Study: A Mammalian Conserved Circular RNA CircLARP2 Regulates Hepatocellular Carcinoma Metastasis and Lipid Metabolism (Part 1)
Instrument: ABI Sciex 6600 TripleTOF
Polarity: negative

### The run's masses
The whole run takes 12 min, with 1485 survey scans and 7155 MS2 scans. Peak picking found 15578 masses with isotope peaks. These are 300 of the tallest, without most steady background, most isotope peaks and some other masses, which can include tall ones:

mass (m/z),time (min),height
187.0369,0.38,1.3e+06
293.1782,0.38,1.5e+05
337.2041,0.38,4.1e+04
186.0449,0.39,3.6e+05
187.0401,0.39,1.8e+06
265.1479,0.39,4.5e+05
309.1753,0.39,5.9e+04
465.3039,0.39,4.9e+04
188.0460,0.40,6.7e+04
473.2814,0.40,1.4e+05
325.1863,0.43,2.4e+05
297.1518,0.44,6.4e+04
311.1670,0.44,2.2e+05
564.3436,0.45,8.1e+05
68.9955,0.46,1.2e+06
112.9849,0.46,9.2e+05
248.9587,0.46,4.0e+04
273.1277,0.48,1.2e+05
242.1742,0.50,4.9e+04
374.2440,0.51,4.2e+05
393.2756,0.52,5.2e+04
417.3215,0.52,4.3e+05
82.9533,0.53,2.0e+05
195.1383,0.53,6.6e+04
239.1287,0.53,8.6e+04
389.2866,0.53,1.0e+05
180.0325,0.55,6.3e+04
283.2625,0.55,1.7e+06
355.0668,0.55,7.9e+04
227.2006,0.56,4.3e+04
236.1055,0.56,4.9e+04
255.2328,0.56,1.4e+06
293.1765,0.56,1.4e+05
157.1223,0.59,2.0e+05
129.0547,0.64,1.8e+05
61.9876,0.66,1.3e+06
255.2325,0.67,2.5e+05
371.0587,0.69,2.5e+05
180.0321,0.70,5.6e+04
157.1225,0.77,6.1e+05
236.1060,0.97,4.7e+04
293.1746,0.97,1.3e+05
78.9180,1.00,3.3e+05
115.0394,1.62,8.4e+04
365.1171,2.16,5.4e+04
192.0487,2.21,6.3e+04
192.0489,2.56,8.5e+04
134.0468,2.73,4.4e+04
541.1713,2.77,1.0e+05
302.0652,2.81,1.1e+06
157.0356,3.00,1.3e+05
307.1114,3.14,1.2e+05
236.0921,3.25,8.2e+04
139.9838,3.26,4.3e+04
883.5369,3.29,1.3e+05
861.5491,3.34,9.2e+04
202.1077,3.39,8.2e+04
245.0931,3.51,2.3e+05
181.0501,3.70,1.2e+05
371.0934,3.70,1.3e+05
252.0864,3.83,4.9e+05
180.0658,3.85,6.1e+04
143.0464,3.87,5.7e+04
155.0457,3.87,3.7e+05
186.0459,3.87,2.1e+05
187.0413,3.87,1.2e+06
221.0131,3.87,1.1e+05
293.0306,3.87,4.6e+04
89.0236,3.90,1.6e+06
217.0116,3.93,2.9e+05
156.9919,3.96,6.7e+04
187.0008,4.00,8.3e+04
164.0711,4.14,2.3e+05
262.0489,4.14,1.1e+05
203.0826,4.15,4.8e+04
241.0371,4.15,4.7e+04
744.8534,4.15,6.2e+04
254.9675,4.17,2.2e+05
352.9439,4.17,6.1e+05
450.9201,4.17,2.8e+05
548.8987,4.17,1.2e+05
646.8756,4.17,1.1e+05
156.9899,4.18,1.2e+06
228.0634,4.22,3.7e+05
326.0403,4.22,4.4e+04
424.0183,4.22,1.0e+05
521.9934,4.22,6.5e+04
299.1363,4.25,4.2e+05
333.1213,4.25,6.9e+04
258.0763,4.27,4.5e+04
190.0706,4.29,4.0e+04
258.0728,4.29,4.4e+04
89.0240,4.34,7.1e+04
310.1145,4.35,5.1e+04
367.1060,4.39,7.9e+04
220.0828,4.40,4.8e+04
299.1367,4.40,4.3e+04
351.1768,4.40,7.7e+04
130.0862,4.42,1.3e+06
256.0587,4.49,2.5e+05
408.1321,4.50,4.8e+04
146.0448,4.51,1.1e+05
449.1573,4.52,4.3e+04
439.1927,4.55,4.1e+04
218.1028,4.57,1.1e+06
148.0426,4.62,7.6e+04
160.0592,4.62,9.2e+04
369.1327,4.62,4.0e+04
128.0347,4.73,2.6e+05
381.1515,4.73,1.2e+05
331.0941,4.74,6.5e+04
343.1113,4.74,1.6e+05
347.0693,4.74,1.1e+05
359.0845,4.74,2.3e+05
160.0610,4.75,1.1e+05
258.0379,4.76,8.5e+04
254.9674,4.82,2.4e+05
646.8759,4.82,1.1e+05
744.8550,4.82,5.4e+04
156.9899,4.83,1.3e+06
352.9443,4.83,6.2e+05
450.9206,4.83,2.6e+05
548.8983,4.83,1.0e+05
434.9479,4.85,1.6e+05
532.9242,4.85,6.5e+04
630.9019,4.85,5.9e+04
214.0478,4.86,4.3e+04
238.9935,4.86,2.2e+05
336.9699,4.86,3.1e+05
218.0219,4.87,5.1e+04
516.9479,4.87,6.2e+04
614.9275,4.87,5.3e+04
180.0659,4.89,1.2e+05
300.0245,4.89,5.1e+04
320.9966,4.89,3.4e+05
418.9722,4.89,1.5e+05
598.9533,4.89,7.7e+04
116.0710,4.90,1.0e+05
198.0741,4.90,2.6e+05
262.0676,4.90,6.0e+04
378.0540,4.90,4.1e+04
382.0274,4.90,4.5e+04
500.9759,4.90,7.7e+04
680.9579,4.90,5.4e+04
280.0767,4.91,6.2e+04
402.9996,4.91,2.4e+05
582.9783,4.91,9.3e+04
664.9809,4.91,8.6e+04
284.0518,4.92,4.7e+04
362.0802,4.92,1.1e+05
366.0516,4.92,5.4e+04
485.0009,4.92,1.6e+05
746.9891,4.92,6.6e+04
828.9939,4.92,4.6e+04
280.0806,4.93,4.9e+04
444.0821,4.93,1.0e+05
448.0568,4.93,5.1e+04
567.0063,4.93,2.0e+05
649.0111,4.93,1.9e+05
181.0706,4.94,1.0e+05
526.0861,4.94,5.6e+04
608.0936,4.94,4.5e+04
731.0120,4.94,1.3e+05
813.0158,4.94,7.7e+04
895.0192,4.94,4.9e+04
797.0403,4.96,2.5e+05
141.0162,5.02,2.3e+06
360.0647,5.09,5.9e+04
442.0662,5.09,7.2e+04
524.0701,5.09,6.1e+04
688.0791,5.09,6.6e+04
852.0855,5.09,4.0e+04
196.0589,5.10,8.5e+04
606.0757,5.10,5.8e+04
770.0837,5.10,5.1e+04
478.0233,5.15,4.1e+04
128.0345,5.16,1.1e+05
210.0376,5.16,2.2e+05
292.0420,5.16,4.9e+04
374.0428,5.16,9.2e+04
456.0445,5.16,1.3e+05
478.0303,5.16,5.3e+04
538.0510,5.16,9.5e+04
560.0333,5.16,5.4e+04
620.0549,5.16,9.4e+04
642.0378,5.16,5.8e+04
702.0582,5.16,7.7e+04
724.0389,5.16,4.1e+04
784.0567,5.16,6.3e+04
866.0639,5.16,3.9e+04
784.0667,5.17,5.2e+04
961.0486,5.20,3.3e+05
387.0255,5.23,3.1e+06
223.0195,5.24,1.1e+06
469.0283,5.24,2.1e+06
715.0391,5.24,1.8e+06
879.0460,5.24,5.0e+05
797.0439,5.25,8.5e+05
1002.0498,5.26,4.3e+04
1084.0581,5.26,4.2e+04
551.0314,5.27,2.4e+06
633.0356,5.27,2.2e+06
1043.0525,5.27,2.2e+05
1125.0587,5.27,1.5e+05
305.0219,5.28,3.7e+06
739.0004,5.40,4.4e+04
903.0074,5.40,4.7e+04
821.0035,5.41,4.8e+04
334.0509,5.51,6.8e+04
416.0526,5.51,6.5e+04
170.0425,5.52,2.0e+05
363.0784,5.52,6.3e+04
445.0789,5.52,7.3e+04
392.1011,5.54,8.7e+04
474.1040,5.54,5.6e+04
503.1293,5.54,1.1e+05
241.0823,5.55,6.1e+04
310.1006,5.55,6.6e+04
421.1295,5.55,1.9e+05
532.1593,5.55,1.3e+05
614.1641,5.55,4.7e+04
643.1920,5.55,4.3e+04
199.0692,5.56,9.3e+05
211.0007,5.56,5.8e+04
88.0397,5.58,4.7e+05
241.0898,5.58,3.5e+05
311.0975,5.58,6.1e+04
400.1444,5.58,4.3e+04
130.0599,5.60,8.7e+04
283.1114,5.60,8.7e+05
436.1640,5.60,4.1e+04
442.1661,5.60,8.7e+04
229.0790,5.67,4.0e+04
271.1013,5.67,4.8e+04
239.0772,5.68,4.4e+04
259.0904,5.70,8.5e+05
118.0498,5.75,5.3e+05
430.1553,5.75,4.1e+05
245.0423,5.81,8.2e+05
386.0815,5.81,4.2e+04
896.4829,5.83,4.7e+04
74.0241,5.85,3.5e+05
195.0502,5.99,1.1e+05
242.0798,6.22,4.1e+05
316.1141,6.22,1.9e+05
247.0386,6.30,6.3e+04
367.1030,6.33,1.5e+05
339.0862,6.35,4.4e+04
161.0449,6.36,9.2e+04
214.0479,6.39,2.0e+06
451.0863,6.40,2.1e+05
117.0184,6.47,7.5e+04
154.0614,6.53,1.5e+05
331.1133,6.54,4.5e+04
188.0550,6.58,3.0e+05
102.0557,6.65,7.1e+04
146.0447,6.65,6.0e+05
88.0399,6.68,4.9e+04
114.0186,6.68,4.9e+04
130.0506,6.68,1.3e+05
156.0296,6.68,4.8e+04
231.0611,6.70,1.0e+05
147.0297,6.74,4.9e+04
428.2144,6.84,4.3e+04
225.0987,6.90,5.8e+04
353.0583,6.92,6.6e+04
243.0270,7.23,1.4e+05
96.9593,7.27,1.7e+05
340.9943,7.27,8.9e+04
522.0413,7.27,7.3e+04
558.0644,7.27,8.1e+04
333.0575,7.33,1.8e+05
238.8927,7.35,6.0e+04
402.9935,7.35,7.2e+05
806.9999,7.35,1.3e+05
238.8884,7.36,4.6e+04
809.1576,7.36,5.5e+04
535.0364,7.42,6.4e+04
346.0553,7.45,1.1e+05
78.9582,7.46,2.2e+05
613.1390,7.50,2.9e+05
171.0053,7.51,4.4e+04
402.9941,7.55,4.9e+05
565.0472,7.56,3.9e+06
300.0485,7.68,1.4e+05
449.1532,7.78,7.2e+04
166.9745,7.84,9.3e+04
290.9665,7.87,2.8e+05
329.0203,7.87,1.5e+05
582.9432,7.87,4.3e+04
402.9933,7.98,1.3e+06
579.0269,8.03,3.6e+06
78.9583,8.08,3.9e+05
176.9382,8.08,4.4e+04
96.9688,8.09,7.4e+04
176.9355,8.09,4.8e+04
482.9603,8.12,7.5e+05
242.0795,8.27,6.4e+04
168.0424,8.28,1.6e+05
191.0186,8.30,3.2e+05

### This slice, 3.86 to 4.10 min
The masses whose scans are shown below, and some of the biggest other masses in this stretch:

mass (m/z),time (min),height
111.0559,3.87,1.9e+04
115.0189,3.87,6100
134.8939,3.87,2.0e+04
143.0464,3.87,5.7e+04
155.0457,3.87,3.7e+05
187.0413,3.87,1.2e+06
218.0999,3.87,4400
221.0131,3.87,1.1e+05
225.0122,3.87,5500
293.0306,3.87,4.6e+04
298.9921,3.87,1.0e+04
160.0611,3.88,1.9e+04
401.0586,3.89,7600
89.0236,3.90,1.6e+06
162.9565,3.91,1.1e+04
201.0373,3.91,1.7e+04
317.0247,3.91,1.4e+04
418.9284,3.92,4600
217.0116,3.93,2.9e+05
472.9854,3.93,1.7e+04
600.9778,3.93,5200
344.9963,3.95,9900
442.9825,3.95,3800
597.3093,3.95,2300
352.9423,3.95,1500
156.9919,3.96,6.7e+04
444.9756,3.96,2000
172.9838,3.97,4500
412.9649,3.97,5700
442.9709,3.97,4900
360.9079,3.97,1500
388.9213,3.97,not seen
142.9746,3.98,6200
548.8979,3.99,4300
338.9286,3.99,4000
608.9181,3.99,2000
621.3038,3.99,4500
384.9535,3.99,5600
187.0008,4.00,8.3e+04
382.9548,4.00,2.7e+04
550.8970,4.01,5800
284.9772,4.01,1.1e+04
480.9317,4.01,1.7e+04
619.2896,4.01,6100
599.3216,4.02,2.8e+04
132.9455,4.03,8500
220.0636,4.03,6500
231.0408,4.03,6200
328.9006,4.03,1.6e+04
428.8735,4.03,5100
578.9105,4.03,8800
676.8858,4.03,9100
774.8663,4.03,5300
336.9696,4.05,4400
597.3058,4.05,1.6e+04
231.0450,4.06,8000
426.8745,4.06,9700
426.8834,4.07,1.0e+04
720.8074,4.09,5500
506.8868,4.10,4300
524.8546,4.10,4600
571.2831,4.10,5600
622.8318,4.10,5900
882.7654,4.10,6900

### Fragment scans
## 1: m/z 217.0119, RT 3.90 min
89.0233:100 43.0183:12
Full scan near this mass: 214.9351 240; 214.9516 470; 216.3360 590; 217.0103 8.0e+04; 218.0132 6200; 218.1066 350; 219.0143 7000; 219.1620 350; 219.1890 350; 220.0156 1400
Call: Ion formula probably C4H10O8P-. May be an in-source fragment. Estimated probability 0.70.
Peaks: m/z 43.0183 C2H3O-; m/z 89.0233 C3H5O3-

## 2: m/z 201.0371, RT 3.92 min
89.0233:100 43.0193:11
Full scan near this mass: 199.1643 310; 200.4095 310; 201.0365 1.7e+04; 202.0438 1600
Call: Fragments with one fitting formula: 89.0233 C3H5O3-, 43.0193 C2H3O-.

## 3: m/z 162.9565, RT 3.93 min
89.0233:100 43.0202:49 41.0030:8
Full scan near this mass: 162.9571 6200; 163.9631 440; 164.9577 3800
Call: No confident match or formula.

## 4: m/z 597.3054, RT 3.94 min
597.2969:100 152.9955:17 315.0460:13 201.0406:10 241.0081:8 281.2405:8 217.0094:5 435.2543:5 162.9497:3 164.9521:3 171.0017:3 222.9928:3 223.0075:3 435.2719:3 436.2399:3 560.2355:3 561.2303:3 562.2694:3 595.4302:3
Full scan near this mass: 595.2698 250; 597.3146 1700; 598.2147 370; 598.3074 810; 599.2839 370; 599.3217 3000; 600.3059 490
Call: Losses from the precursor: H2O + NH3 to 562.2694, C6H10O5 to 435.2543.

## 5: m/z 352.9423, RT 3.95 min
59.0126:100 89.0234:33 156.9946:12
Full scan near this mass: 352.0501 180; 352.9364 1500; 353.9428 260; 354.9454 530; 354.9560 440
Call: Likely salt cluster ion: C6H12O10PK2-. This scan alone may not settle the call. Estimated probability 0.75.

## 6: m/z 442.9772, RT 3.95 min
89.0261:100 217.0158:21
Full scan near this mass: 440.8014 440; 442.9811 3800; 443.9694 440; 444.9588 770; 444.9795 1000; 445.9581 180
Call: Tentative formulas, best first: C16H12ClN2O7S2-, score 0.12.

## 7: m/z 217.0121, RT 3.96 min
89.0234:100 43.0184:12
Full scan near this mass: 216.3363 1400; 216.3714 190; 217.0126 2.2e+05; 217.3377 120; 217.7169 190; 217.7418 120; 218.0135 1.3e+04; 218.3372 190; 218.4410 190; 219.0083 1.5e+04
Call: Ion formula probably C4H10O8P-. May be an in-source fragment. Estimated probability 0.63.
Peaks: m/z 43.0184 C2H3O-; m/z 89.0234 C3H5O3-

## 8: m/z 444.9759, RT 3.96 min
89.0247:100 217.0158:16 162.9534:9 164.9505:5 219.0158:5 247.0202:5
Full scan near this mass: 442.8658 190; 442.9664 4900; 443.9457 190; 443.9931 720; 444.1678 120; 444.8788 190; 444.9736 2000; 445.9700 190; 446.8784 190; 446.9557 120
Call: Fragments with one fitting formula: 89.0247 C3H5O3-. Tentative formulas, best first: C13H9N4O10S2-, score 0.09.

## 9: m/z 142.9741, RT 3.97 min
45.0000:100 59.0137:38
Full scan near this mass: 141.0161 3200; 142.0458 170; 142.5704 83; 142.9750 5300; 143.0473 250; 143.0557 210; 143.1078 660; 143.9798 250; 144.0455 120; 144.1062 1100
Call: Likely salt cluster ion: C3H4O4K-. Estimated probability 0.97.

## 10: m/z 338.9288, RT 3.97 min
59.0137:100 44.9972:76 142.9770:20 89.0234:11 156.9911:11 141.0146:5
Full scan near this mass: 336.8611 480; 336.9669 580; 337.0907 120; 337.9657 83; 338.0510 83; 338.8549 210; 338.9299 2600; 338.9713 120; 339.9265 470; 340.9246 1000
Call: Likely salt cluster ion: C5H10O10PK2-. Estimated probability 0.84.

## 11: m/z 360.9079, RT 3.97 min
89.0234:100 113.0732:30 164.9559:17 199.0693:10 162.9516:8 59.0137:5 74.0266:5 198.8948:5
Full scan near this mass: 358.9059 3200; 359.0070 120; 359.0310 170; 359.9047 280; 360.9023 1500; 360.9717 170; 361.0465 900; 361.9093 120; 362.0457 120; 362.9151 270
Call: Fragments with one fitting formula: 89.0234 C3H5O3-, 59.0137 C2H3O2-.

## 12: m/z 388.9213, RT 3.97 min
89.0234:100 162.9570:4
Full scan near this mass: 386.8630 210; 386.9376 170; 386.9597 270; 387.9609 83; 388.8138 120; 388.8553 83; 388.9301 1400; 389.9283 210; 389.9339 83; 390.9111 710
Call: Fragments with one fitting formula: 89.0234 C3H5O3-. Tentative formulas, best first: C12H8BrCl2N4O2-, score 0.13.

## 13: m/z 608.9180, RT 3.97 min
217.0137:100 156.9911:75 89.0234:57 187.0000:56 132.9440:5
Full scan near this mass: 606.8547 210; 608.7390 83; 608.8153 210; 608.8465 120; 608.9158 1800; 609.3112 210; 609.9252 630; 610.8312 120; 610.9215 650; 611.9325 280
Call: Fragments with one fitting formula: 89.0234 C3H5O3-. Tentative formulas, best first: C14H11O23P2-, score 0.15.

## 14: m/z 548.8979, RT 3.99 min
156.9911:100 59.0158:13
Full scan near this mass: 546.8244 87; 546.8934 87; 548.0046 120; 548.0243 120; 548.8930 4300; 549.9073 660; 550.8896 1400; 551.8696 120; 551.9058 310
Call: Likely salt cluster ion: C6H8O14F6P2Na3-. Estimated probability 0.84.

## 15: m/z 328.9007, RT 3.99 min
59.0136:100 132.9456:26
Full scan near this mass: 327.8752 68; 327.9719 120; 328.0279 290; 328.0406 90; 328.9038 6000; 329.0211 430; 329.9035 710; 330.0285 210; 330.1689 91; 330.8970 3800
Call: Likely salt cluster ion: C4H9O8ClPK2-. Estimated probability 0.89.

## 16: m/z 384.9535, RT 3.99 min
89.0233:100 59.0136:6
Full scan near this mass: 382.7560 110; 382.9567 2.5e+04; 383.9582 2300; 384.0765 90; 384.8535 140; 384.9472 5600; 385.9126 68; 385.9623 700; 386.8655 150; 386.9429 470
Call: Fragments with one fitting formula: 89.0233 C3H5O3-, 59.0136 C2H3O2-.

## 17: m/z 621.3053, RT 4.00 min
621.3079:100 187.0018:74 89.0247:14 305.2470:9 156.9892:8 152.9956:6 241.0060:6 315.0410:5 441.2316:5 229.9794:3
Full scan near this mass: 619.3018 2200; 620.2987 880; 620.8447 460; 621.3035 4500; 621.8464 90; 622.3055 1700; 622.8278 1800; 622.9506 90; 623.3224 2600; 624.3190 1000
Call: A weak lead: LPI 20:3, C29H51O12P, [M-H]-. This scan alone may not settle the call. Estimated probability 0.57.
Peaks: m/z 89.0247 C3H5O3-; m/z 152.9956 C3H6O5P-; m/z 187.0018 C3H8O7P-; m/z 305.2470 C20H33O2-; m/z 315.0410 C16H12O5P-; m/z 621.3079 C29H50O12P- precursor

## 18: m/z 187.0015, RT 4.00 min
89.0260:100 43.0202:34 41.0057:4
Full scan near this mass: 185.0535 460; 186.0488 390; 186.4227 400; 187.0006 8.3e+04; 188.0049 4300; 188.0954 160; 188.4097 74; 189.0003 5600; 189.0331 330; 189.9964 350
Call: Ion formula probably C8H4NaO4-. This ion alone may not settle the call. Some main peaks are unassigned, so the spectrum may be mixed.

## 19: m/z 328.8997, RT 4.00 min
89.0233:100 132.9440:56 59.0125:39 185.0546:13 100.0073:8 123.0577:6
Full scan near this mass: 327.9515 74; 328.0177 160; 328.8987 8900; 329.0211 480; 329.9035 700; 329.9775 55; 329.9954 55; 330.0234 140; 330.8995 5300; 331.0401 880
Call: Likely salt cluster ion: C4H9O8ClPK2-. This scan alone may not settle the call. Estimated probability 0.87.

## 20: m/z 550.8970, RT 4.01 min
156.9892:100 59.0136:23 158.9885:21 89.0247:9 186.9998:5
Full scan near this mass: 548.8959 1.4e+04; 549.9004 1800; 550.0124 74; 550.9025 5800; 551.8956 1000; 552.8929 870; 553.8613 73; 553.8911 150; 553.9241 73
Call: Fragments with one fitting formula: 89.0247 C3H5O3-, 59.0136 C2H3O2-.

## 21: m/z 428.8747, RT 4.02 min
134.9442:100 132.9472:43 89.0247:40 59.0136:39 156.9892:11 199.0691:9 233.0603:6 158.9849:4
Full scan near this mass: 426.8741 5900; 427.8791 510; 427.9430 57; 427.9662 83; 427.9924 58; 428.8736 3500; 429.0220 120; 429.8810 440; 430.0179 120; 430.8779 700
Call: Fragments with one fitting formula: 89.0247 C3H5O3-, 59.0136 C2H3O2-.

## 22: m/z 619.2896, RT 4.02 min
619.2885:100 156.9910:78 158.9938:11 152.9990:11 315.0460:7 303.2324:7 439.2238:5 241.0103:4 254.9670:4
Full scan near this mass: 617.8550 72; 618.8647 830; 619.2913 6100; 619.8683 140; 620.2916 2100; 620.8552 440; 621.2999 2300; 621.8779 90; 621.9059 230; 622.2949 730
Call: Probably LPI 20:4, C29H49O12P, as [M-H]-. This scan alone may not settle the call. Estimated probability 0.71.
Peaks: m/z 156.9910 C2H6O6P-; m/z 241.0103 C6H10O8P-; m/z 303.2324 C20H31O2-; m/z 439.2238 C23H36O6P-; m/z 619.2885 C29H48O12P- precursor

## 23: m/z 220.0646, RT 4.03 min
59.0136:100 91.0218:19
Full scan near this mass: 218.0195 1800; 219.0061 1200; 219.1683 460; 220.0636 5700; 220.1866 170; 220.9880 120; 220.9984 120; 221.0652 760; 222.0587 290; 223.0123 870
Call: C8H14NO4S-; most likely C8H15NO4S as [M-H]-. No structure assigned. Estimated probability 0.82.
Peaks: m/z 59.0136 C2H3O2-; m/z 91.0218 C3H7OS-

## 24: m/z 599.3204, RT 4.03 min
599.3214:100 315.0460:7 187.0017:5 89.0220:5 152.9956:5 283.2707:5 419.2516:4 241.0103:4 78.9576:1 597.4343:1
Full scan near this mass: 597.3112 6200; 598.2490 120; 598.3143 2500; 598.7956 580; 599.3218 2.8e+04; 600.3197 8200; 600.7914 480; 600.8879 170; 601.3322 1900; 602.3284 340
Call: The ion is C27H52O12P-.

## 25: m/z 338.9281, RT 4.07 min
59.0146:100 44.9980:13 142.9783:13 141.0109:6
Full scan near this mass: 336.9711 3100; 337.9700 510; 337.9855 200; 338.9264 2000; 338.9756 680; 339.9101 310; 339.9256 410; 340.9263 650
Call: Likely salt cluster ion: C5H10O10PK2-. This scan alone may not settle the call. Estimated probability 0.82.

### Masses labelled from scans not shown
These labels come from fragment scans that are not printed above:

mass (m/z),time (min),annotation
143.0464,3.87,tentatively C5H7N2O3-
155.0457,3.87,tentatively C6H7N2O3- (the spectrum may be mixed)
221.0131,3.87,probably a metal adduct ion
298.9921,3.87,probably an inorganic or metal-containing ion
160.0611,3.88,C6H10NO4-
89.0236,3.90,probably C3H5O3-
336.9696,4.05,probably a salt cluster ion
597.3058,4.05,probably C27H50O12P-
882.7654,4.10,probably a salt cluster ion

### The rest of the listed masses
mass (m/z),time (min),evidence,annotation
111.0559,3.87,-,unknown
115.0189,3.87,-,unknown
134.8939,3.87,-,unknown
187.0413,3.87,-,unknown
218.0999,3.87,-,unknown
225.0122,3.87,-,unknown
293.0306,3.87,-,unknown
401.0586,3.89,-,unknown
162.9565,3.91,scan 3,unknown
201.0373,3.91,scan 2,unknown
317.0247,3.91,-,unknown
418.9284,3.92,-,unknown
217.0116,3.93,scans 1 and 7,tentatively C4H10O8P-
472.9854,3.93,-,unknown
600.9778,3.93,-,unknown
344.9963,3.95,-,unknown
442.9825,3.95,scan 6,unknown
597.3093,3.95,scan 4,unknown
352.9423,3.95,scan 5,probably a salt cluster ion
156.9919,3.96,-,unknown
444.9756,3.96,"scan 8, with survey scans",probably an isotope peak of 442.9825
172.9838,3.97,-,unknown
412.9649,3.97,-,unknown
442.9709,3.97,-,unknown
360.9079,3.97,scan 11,unknown
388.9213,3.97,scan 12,unknown
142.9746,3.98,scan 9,probably a salt cluster ion
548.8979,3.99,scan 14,probably a salt cluster ion
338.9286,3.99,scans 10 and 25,probably a salt cluster ion
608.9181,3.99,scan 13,unknown
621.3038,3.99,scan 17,"tentatively LPI 20:3, C29H51O12P [M-H]-"
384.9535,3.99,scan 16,unknown
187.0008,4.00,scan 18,tentatively C8H4NaO4- (the spectrum may be mixed)
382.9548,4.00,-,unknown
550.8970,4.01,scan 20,unknown
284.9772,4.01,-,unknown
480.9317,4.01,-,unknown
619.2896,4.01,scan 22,"likely LPI 20:4, C29H49O12P [M-H]-"
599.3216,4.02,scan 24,probably C27H52O12P-
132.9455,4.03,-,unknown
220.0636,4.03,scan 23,probably C8H15NO4S [M-H]-
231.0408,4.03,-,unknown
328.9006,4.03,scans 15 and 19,probably a salt cluster ion
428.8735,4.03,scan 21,unknown
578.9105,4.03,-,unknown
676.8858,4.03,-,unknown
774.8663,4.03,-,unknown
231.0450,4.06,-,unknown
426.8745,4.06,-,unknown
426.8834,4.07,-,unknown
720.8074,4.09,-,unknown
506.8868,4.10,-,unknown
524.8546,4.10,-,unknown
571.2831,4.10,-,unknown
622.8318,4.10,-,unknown